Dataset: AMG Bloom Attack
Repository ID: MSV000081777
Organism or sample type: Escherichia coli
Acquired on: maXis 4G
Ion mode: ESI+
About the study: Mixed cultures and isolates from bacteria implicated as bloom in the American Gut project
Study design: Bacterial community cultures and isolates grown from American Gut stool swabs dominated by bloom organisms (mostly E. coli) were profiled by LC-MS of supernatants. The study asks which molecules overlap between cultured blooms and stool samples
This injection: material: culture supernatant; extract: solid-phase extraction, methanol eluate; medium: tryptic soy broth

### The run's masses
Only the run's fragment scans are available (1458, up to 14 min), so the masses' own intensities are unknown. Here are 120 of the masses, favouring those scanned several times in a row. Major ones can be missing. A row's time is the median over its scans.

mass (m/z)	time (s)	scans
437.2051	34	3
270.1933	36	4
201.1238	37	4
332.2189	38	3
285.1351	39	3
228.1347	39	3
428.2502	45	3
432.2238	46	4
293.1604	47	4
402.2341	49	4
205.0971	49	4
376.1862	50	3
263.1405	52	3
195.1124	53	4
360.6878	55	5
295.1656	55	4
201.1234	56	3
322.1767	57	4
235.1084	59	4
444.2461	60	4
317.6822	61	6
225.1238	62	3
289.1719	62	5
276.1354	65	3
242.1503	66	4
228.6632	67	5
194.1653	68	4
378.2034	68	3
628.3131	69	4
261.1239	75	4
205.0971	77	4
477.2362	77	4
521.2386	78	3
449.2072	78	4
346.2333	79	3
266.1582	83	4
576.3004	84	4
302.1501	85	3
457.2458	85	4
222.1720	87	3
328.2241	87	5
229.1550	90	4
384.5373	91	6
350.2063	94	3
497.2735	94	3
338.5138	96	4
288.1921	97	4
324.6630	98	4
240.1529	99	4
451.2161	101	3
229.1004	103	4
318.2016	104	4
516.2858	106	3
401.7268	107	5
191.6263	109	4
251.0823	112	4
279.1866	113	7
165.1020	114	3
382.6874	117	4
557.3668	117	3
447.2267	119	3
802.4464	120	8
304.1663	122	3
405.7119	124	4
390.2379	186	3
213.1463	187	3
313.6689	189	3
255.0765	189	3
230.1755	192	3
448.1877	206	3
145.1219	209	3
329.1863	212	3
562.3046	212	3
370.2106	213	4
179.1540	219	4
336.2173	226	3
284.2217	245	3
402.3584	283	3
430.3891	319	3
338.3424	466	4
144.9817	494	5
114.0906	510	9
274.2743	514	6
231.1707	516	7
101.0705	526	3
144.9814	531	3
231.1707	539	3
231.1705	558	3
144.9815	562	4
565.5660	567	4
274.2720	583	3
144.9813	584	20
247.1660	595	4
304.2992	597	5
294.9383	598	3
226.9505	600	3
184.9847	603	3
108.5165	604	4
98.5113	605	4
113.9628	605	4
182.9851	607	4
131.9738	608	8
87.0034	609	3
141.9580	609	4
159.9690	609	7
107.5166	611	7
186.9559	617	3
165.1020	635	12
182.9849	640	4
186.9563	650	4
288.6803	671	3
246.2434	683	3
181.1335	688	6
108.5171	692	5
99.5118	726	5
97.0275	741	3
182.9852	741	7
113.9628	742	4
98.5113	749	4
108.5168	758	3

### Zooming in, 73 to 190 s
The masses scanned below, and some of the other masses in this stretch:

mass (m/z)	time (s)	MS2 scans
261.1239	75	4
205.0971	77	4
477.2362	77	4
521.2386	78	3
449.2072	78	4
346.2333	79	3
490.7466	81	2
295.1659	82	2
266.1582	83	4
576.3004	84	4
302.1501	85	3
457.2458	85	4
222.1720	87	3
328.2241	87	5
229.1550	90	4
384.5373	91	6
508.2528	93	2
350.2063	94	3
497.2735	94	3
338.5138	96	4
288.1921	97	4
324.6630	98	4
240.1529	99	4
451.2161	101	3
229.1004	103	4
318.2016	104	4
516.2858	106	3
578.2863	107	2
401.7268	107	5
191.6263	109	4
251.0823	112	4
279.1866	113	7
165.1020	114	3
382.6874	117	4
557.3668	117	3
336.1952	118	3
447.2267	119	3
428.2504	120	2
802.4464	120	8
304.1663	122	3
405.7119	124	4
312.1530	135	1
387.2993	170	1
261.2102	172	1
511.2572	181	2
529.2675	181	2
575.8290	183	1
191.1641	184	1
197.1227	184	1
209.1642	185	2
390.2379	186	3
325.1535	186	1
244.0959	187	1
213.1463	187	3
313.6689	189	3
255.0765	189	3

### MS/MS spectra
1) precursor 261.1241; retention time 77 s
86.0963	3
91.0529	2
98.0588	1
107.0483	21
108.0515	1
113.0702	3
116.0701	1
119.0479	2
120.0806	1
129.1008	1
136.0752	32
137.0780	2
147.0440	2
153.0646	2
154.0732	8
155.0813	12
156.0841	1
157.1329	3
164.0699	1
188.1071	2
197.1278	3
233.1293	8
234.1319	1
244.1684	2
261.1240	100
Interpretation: Level 3: C14H16N2O3 | [M+H]+ | cyclo(tyrosyl-prolyl) or isomer | O=C1C(Cc2ccc(O)cc2)N=C(O)C2CCCN12.
Peaks:
  261.1240 C14H17N2O3+ precursor
  188.1071 C12H14NO+ loss of C2H3NO2
  155.0813 C7H11N2O2+
  154.0732 C7H10N2O2+•
  153.0646 C7H9N2O2+
  147.0440 C9H7O2+
  136.0752 C8H10NO+
  119.0479 C8H7O+
  113.0702 C5H9N2O+
  107.0483 C7H7O+
  98.0588 C5H8NO+
  91.0529 C7H7+

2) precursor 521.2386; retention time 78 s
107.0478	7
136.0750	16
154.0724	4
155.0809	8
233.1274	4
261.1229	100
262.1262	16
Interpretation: Comes out with scan 1, and the two masses fit one molecule, C14H16N2O3, as [M+H]+ there and [2M+H]+ here. So this ion is probably C28H33N4O6+.
Peaks:
  261.1229 C14H17N2O3+
  155.0809 C7H11N2O2+
  136.0750 C8H10NO+
  107.0478 C7H7O+

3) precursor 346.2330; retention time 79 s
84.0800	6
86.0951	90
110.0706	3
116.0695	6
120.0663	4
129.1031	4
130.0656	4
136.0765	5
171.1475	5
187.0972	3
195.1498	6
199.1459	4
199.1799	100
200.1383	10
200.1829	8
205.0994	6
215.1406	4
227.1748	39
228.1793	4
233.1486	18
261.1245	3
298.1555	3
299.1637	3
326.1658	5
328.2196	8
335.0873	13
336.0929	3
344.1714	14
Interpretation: Likely formula C16H31N3O5 ([M+H]+, ion C16H32N3O5+). (p = 0.94).
Peaks:
  328.2196 C16H30N3O4+ loss of H2O
  233.1486 C10H21N2O4+
  227.1748 C12H23N2O2+
  200.1383 C9H18N3O2+
  199.1799 C11H23N2O+
  171.1475 C9H19N2O+
  116.0695 C5H10NO2+
  86.0951 C5H12N+
  84.0800 C5H10N+

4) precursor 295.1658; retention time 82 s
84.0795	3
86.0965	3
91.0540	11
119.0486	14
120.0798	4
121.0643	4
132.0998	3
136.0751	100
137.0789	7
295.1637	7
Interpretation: [M+H]+ of C15H22N2O4: H-Tyr-Leu-OH, CC(C)CC(NC(=O)C(N)Cc1ccc(O)cc1)C(=O)O, or an isomer much like it. (p = 0.95).
Peaks:
  295.1637 C15H23N2O4+ precursor
  136.0751 C8H10NO+
  121.0643 C8H9O+
  119.0486 C8H7O+
  91.0540 C7H7+
Ranked candidates for C15H22N2O4 [M+H]+:
  H-Tyr-Leu-OH, CC(C)CC(NC(=O)C(N)Cc1ccc(O)cc1)C(=O)O: 40%
  H-Tyr-Ile-OH, CCC(C)C(NC(=O)C(N)Cc1ccc(O)cc1)C(=O)O: 9%
  not listed: 51%

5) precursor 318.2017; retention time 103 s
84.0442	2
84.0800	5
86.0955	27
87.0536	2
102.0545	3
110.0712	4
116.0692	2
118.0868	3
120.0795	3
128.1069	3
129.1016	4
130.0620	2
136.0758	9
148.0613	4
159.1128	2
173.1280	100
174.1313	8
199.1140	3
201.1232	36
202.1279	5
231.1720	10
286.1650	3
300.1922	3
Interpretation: Likely formula C14H27N3O5 ([M+H]+, ion C14H28N3O5+). (p = 0.98). Likely class: Carboxylic acids and derivatives.
Peaks:
  201.1232 C9H17N2O3+
  173.1280 C8H17N2O2+
  136.0758 C8H10NO+
  129.1016 C6H13N2O+
  86.0955 C5H12N+
  84.0800 C5H10N+
Ranked candidates for C14H27N3O5 [M+H]+:
  Ser-Leu-Val, CC(C)CC(NC(=O)C(N)CO)C(=O)NC(C(=O)O)C(C)C: 19%
  Ser-Ile-Val, CCC(C)C(NC(=O)C(N)CO)C(=O)NC(C(=O)O)C(C)C: 11%
  not listed: 70%

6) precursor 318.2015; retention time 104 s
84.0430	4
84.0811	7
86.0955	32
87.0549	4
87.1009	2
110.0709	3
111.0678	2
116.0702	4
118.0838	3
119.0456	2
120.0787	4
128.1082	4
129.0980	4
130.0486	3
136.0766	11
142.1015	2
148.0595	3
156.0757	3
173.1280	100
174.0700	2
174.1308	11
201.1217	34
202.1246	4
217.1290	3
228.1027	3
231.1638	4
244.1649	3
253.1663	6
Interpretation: Likely formula C14H27N3O5 ([M+H]+, ion C14H28N3O5+). (p = 0.98).
Peaks:
  201.1217 C9H17N2O3+
  173.1280 C8H17N2O2+
  116.0702 C5H10NO2+
  86.0955 C5H12N+
  84.0811 C5H10N+
  84.0430 C4H6NO+
Ranked candidates for C14H27N3O5 [M+H]+:
  Ser-Leu-Val, CC(C)CC(NC(=O)C(N)CO)C(=O)NC(C(=O)O)C(C)C: 19%
  Ser-Ile-Val, CCC(C)C(NC(=O)C(N)CO)C(=O)NC(C(=O)O)C(C)C: 11%
  not listed: 70%

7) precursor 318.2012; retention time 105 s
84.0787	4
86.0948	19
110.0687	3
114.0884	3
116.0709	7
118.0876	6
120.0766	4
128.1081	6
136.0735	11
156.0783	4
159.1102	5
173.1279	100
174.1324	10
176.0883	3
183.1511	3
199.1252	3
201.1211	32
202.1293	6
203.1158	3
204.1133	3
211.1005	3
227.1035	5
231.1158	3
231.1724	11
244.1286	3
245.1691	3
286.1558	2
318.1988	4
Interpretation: Likely formula C14H27N3O5 ([M+H]+, ion C14H28N3O5+). (p = 0.96).
Peaks:
  318.1988 C14H28N3O5+ precursor
  201.1211 C9H17N2O3+
  173.1279 C8H17N2O2+
  120.0766 C3H10N3O2+
  116.0709 C5H10NO2+
  86.0948 C5H12N+
Ranked candidates for C14H27N3O5 [M+H]+:
  Ser-Leu-Val, CC(C)CC(NC(=O)C(N)CO)C(=O)NC(C(=O)O)C(C)C: 19%
  Ser-Ile-Val, CCC(C)C(NC(=O)C(N)CO)C(=O)NC(C(=O)O)C(C)C: 11%
  not listed: 70%

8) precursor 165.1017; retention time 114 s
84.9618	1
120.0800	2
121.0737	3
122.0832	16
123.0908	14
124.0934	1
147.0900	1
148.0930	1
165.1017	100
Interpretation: Likely formula C9H12N2O ([M+H]+, ion C9H13N2O+). (p = 1.00).
Peaks:
  165.1017 C9H13N2O+ precursor
  147.0900 C9H11N2+ loss of H2O
  123.0908 C7H11N2+ loss of C2H2O
  122.0832 C7H10N2+•
  120.0800 C8H10N+ loss of CH3NO

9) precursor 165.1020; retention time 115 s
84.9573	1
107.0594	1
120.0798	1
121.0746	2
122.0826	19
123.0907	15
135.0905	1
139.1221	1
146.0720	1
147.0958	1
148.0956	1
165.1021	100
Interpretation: Likely formula C9H12N2O ([M+H]+, ion C9H13N2O+). (p = 0.99).
Peaks:
  165.1021 C9H13N2O+ precursor
  123.0907 C7H11N2+ loss of C2H2O
  122.0826 C7H10N2+•
  121.0746 C7H9N2+ loss of C2H4O
  120.0798 C8H10N+ loss of CH3NO

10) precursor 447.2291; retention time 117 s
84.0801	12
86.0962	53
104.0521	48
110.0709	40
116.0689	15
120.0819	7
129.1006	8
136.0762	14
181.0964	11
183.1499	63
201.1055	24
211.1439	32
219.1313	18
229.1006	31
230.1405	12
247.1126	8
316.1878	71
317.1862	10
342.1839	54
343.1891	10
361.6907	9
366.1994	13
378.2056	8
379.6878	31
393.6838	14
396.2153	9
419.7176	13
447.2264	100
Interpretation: Likely formula C19H34N4O6S ([M+H]+, ion C19H35N4O6S+). (p = 0.97).
Peaks:
  447.2264 C19H35N4O6S+ precursor
  378.2056 C16H32N3O5S+ loss of C3H3NO
  366.1994 C18H28N3O5+
  342.1839 C16H28N3O3S+
  230.1405 C14H18N2O+•
  219.1313 C9H19N2O4+
  211.1439 C11H19N2O2+
  201.1055 C9H17N2OS+
  181.0964 C9H13N2O2+
  136.0762 C8H10NO+
  129.1006 C6H13N2O+
  110.0709 C5H8N3+
  104.0521 C4H10NS+
  86.0962 C5H12N+
  84.0801 C5H10N+
Ranked candidates for C19H34N4O6S [M+H]+:
  CSCCC(N)C(=O)N1CCCC1C(=O)NC(CC(C)C)C(=O)NC(CO)C(=O)O (in silico): 8%
  CCC(C)C(NC(=O)C1CCCN1C(=O)C(N)CCSC)C(=O)NC(CO)C(=O)O (in silico): 7%
  not listed: 85%

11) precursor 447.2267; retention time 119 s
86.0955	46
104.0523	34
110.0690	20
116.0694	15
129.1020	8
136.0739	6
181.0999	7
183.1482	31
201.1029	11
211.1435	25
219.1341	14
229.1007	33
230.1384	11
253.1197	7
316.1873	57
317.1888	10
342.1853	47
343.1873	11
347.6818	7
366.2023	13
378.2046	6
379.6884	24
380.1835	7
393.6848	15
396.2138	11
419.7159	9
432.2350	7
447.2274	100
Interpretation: Likely formula C19H34N4O6S ([M+H]+, ion C19H35N4O6S+). (p = 0.97).
Peaks:
  447.2274 C19H35N4O6S+ precursor
  380.1835 C15H30N3O6S+ loss of C4H5N
  378.2046 C16H32N3O5S+ loss of C3H3NO
  230.1384 C11H20NO4+
  219.1341 C9H19N2O4+
  211.1435 C11H19N2O2+
  183.1482 C10H19N2O+
  129.1020 C6H13N2O+
  116.0694 C5H10NO2+
  104.0523 C4H10NS+
  86.0955 C5H12N+
Ranked candidates for C19H34N4O6S [M+H]+:
  CSCCC(N)C(=O)N1CCCC1C(=O)NC(CC(C)C)C(=O)NC(CO)C(=O)O (in silico): 8%
  CCC(C)C(NC(=O)C1CCCN1C(=O)C(N)CCSC)C(=O)NC(CO)C(=O)O (in silico): 7%
  not listed: 85%

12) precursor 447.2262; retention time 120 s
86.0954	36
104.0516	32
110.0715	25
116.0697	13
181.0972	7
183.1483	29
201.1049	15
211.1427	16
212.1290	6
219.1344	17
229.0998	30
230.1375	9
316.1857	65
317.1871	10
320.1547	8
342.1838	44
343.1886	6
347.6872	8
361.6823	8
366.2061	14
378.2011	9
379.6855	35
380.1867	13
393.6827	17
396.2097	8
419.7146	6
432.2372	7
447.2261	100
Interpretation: Likely formula C19H34N4O6S ([M+H]+, ion C19H35N4O6S+). (p = 0.97).
Peaks:
  447.2261 C19H35N4O6S+ precursor
  396.2097 C19H30N3O6+
  380.1867 C18H28N4O3S+•
  342.1838 C16H28N3O3S+
  320.1547 C17H24N2O2S+•
  316.1857 C14H26N3O5+
  230.1375 C11H20NO4+
  219.1344 C9H19N2O4+
  211.1427 C11H19N2O2+
  201.1049 C9H17N2OS+
  183.1483 C10H19N2O+
  181.0972 C9H13N2O2+
  116.0697 C5H10NO2+
  110.0715 C5H8N3+
  104.0516 C4H10NS+
  86.0954 C5H12N+
Ranked candidates for C19H34N4O6S [M+H]+:
  CSCCC(N)C(=O)N1CCCC1C(=O)NC(CC(C)C)C(=O)NC(CO)C(=O)O (in silico): 8%
  CCC(C)C(NC(=O)C1CCCN1C(=O)C(N)CCSC)C(=O)NC(CO)C(=O)O (in silico): 7%
  not listed: 85%

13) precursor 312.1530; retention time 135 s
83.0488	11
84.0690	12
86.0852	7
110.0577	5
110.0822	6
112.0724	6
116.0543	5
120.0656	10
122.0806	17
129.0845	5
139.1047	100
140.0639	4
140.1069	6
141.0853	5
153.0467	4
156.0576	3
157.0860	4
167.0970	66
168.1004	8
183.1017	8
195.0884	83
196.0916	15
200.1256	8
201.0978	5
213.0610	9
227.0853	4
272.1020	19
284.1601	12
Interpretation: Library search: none. Formula: undetermined. Fragments with one fitting formula: 122.0806 C4H12NO3+, 120.0656 C4H10NO3+.

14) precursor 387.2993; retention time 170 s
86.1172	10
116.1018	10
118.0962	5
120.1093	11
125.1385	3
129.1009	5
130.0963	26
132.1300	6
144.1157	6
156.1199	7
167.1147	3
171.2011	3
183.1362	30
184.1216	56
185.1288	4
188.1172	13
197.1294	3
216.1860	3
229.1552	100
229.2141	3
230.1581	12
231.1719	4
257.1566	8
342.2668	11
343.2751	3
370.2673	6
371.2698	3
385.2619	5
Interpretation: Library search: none. Formula: undetermined. Fragments with one fitting formula: 130.0963 C5H12N3O+, 118.0962 C4H12N3O+.

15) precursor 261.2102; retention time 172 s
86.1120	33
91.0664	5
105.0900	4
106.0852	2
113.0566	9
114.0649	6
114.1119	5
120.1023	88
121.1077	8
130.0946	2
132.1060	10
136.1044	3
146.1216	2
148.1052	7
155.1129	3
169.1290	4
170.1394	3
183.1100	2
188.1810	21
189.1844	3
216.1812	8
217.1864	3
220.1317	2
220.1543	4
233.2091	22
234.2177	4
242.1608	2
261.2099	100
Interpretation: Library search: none. Formula: undetermined.

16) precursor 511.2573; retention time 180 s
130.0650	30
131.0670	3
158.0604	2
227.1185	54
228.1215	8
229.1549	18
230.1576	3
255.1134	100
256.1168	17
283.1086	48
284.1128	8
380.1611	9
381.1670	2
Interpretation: Likely formula C27H34N4O6 ([M+H]+, ion C27H35N4O6+). (p = 0.96).
Peaks:
  255.1134 C15H15N2O2+
  229.1549 C11H21N2O3+
  130.0650 C9H8N+

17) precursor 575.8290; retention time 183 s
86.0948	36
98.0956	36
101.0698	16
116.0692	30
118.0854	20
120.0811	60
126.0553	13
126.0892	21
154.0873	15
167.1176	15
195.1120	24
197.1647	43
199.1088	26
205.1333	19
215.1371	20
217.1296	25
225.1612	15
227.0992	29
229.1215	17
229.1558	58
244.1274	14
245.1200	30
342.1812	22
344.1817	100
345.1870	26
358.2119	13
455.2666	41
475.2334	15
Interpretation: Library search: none. Formula: undetermined. Fragments with one fitting formula: 126.0553 C6H8NO2+, 120.0811 C8H10N+, 118.0854 C5H12NO2+, 116.0692 C5H10NO2+, 101.0698 C4H9N2O+, 98.0956 C6H12N+, 86.0948 C5H12N+. Possible markers: 120.0811 (phenylalanine immonium), 86.0948 (leucine or isoleucine immonium).

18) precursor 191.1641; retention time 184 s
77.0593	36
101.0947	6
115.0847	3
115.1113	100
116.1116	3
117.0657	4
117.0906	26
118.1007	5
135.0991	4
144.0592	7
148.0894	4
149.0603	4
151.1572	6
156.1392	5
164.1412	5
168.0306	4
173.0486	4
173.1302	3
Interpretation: Likely formula C10H22O3 ([M+H]+, ion C10H23O3+). (p = 0.92). Likely class: Organooxygen compounds. A better scan would help confirm this.
Peaks:
  117.0906 C6H13O2+ loss of C4H10O
  115.1113 C7H15O+ loss of C3H8O2
  101.0947 C6H13O+ loss of C4H10O2
  77.0593 C3H9O2+
Ranked candidates for C10H22O3 [M+H]+:
  1-(1-butoxypropan-2-yloxy)propan-2-ol, CCCCOCC(C)OCC(C)O: 27%
  not listed: 73%

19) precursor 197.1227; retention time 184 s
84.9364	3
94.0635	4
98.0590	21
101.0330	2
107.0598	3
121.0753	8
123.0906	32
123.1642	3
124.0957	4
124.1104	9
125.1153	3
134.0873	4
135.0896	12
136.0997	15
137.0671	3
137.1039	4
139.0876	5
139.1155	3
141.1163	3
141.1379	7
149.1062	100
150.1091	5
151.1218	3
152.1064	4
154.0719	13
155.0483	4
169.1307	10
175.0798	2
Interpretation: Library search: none. Formula: undetermined.

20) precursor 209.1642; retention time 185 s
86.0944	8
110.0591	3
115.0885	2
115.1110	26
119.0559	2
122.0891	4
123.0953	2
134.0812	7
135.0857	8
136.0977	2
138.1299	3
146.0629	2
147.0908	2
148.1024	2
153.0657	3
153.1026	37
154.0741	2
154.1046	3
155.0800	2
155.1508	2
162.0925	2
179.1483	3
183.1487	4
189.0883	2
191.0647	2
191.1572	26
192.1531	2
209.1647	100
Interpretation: Likely formula C12H20N2O ([M+H]+, ion C12H21N2O+). A better scan would help confirm this. (p = 0.89).
Peaks:
  209.1647 C12H21N2O+ precursor
  183.1487 C10H19N2O+ loss of C2H2
  153.1026 C8H13N2O+ loss of C4H8
  147.0908 C9H11N2+
  115.1110 C7H15O+ loss of C5H6N2
  110.0591 C6H8NO+ loss of C6H13N
Ranked candidates for C12H20N2O [M+H]+:
  [4-[butyl(methyl)amino]-6-methyl-3-pyridinyl]methanol, CCCCN(C)c1cc(C)ncc1CO: 9%
  Cc1cc(N(C)CC(C)C)c(CO)cn1: 9%
  not listed: 82%

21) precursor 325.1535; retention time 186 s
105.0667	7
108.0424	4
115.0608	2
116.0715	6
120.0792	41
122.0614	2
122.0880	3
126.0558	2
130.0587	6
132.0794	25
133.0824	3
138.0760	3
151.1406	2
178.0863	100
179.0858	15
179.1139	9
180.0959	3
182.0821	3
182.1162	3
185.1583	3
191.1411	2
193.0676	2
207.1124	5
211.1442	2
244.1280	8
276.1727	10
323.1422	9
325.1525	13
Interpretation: Likely formula C19H20N2O3 ([M+H]+, ion C19H21N2O3+). (p = 0.88).
Peaks:
  325.1525 C19H21N2O3+ precursor
  207.1124 C11H15N2O2+
  179.0858 C14H11+
  178.0863 C10H12NO2+
  132.0794 C9H10N+
  120.0792 C8H10N+
Ranked candidates for C19H20N2O3 [M+H]+:
  NC(Cc1ccccc1)C(=O)N1Cc2ccccc2CC1C(=O)O: 48%
  O=C(O)C(Cc1ccccc1)NC(=O)C1Cc2ccccc2CN1: 14%
  not listed: 38%

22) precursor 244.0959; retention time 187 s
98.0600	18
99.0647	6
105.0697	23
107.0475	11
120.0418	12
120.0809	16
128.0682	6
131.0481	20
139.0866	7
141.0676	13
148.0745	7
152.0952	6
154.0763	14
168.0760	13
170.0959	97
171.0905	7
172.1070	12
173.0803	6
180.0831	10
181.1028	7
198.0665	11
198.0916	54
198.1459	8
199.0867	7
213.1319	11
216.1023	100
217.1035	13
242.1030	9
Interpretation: Best ion formula, uncertain: C14H14NO3+. (p = 0.80).
Peaks:
  216.1023 C13H14NO2+ loss of CO
  198.0916 C13H12NO+ loss of CH2O2
  198.0665 C13H10O2+•
  170.0959 C12H12N+ loss of C2H2O3
  154.0763 C12H10+•
  148.0745 C9H10NO+ loss of C5H4O2
  131.0481 C9H7O+
  120.0809 C8H10N+
  107.0475 C7H7O+
  105.0697 C8H9+
  98.0600 C5H8NO+

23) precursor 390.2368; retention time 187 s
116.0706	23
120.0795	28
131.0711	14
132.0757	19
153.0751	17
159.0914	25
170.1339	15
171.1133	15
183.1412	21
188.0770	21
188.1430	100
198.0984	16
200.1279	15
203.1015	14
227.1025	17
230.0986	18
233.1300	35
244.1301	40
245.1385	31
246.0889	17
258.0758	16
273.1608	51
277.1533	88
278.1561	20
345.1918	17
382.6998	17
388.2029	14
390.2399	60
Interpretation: Best ion formula, uncertain: C21H32N3O4+. A better scan would help confirm this. (p = 0.76).
Peaks:
  390.2399 C21H32N3O4+ precursor
  345.1918 C20H27NO4+•
  277.1533 C15H21N2O3+
  246.0889 C14H14O4+•
  245.1385 C15H19NO2+•
  233.1300 C18H17+
  227.1025 C10H15N2O4+
  203.1015 C8H15N2O4+
  200.1279 C10H18NO3+
  198.0984 C9H14N2O3+•
  188.1430 C13H18N+
  159.0914 C10H11N2+
  132.0757 C4H10N3O2+
  131.0711 C9H9N+•
  120.0795 C8H10N+
  116.0706 C5H10NO2+

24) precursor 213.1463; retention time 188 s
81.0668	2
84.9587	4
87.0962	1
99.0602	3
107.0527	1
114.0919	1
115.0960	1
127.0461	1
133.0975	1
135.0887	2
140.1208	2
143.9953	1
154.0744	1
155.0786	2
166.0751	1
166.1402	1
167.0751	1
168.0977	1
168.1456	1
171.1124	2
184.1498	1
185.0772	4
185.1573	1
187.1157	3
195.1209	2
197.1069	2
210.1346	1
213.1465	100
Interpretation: Elutes with scan 18, and together they fit one molecule, C10H22O3, as [M+H]+ there and [M+Na]+ here. The ion is then C10H22NaO3+.

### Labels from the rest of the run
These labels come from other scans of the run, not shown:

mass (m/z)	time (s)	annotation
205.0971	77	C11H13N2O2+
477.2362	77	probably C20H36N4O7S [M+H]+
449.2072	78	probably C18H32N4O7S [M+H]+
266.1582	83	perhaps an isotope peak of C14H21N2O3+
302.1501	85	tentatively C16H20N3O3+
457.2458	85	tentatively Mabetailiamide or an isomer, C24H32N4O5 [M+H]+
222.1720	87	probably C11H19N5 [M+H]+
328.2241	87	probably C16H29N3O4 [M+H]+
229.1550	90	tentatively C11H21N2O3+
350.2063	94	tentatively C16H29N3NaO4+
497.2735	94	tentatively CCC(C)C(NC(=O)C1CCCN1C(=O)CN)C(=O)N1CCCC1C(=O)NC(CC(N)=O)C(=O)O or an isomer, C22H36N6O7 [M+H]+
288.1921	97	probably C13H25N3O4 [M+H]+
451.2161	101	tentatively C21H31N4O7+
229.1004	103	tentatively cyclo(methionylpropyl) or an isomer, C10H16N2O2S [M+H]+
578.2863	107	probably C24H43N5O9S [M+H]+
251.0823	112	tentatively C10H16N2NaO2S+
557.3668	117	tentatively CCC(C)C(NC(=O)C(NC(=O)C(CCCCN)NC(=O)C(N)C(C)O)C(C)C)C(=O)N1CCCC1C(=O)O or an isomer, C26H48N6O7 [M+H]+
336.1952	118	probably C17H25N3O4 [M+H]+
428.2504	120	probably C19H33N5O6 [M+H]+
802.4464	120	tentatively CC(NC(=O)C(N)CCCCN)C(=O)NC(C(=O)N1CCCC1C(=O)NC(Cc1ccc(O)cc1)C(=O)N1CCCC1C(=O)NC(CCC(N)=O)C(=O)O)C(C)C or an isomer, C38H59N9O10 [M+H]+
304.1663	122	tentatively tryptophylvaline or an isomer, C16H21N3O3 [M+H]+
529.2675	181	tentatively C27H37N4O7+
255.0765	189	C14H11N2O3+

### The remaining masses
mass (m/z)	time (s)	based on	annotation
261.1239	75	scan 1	tentatively cyclo(tyrosyl-prolyl) or an isomer, C14H16N2O3 [M+H]+
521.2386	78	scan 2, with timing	probably [2M+H]+ of the molecule that gives 261.1239 (tentatively cyclo(tyrosyl-prolyl) or an isomer)
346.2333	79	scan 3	probably C16H31N3O5 [M+H]+
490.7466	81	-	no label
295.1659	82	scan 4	H-Tyr-Leu-OH or an isomer, C15H22N2O4 [M+H]+
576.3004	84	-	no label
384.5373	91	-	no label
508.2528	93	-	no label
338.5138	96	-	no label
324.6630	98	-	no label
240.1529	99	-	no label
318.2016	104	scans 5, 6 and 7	probably C14H27N3O5 [M+H]+
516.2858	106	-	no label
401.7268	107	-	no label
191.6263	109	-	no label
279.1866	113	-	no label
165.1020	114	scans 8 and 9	probably C9H12N2O [M+H]+
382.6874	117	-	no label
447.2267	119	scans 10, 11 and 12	probably C19H34N4O6S [M+H]+
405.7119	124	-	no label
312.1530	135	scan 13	no label
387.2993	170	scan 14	no label
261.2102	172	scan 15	no label
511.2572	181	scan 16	probably C27H34N4O6 [M+H]+
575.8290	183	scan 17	no label
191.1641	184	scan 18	probably C10H22O3 [M+H]+
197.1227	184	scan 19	no label
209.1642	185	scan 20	probably C12H20N2O [M+H]+
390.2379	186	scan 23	tentatively C21H32N3O4+
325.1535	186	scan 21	probably C19H20N2O3 [M+H]+
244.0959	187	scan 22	tentatively C14H14NO3+
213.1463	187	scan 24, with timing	probably [M+Na]+ of the molecule that gives 191.1641 (C10H22O3)
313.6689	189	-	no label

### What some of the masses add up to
- At 75 s, 2 masses probably come from one molecule, tentatively cyclo(tyrosyl-prolyl) or an isomer (C14H16N2O3): 261.1239 [M+H]+ and 521.2386 [2M+H]+.
- At 184 s, 2 masses probably come from one molecule, C10H22O3: 191.1641 [M+H]+ and 213.1463 [M+Na]+.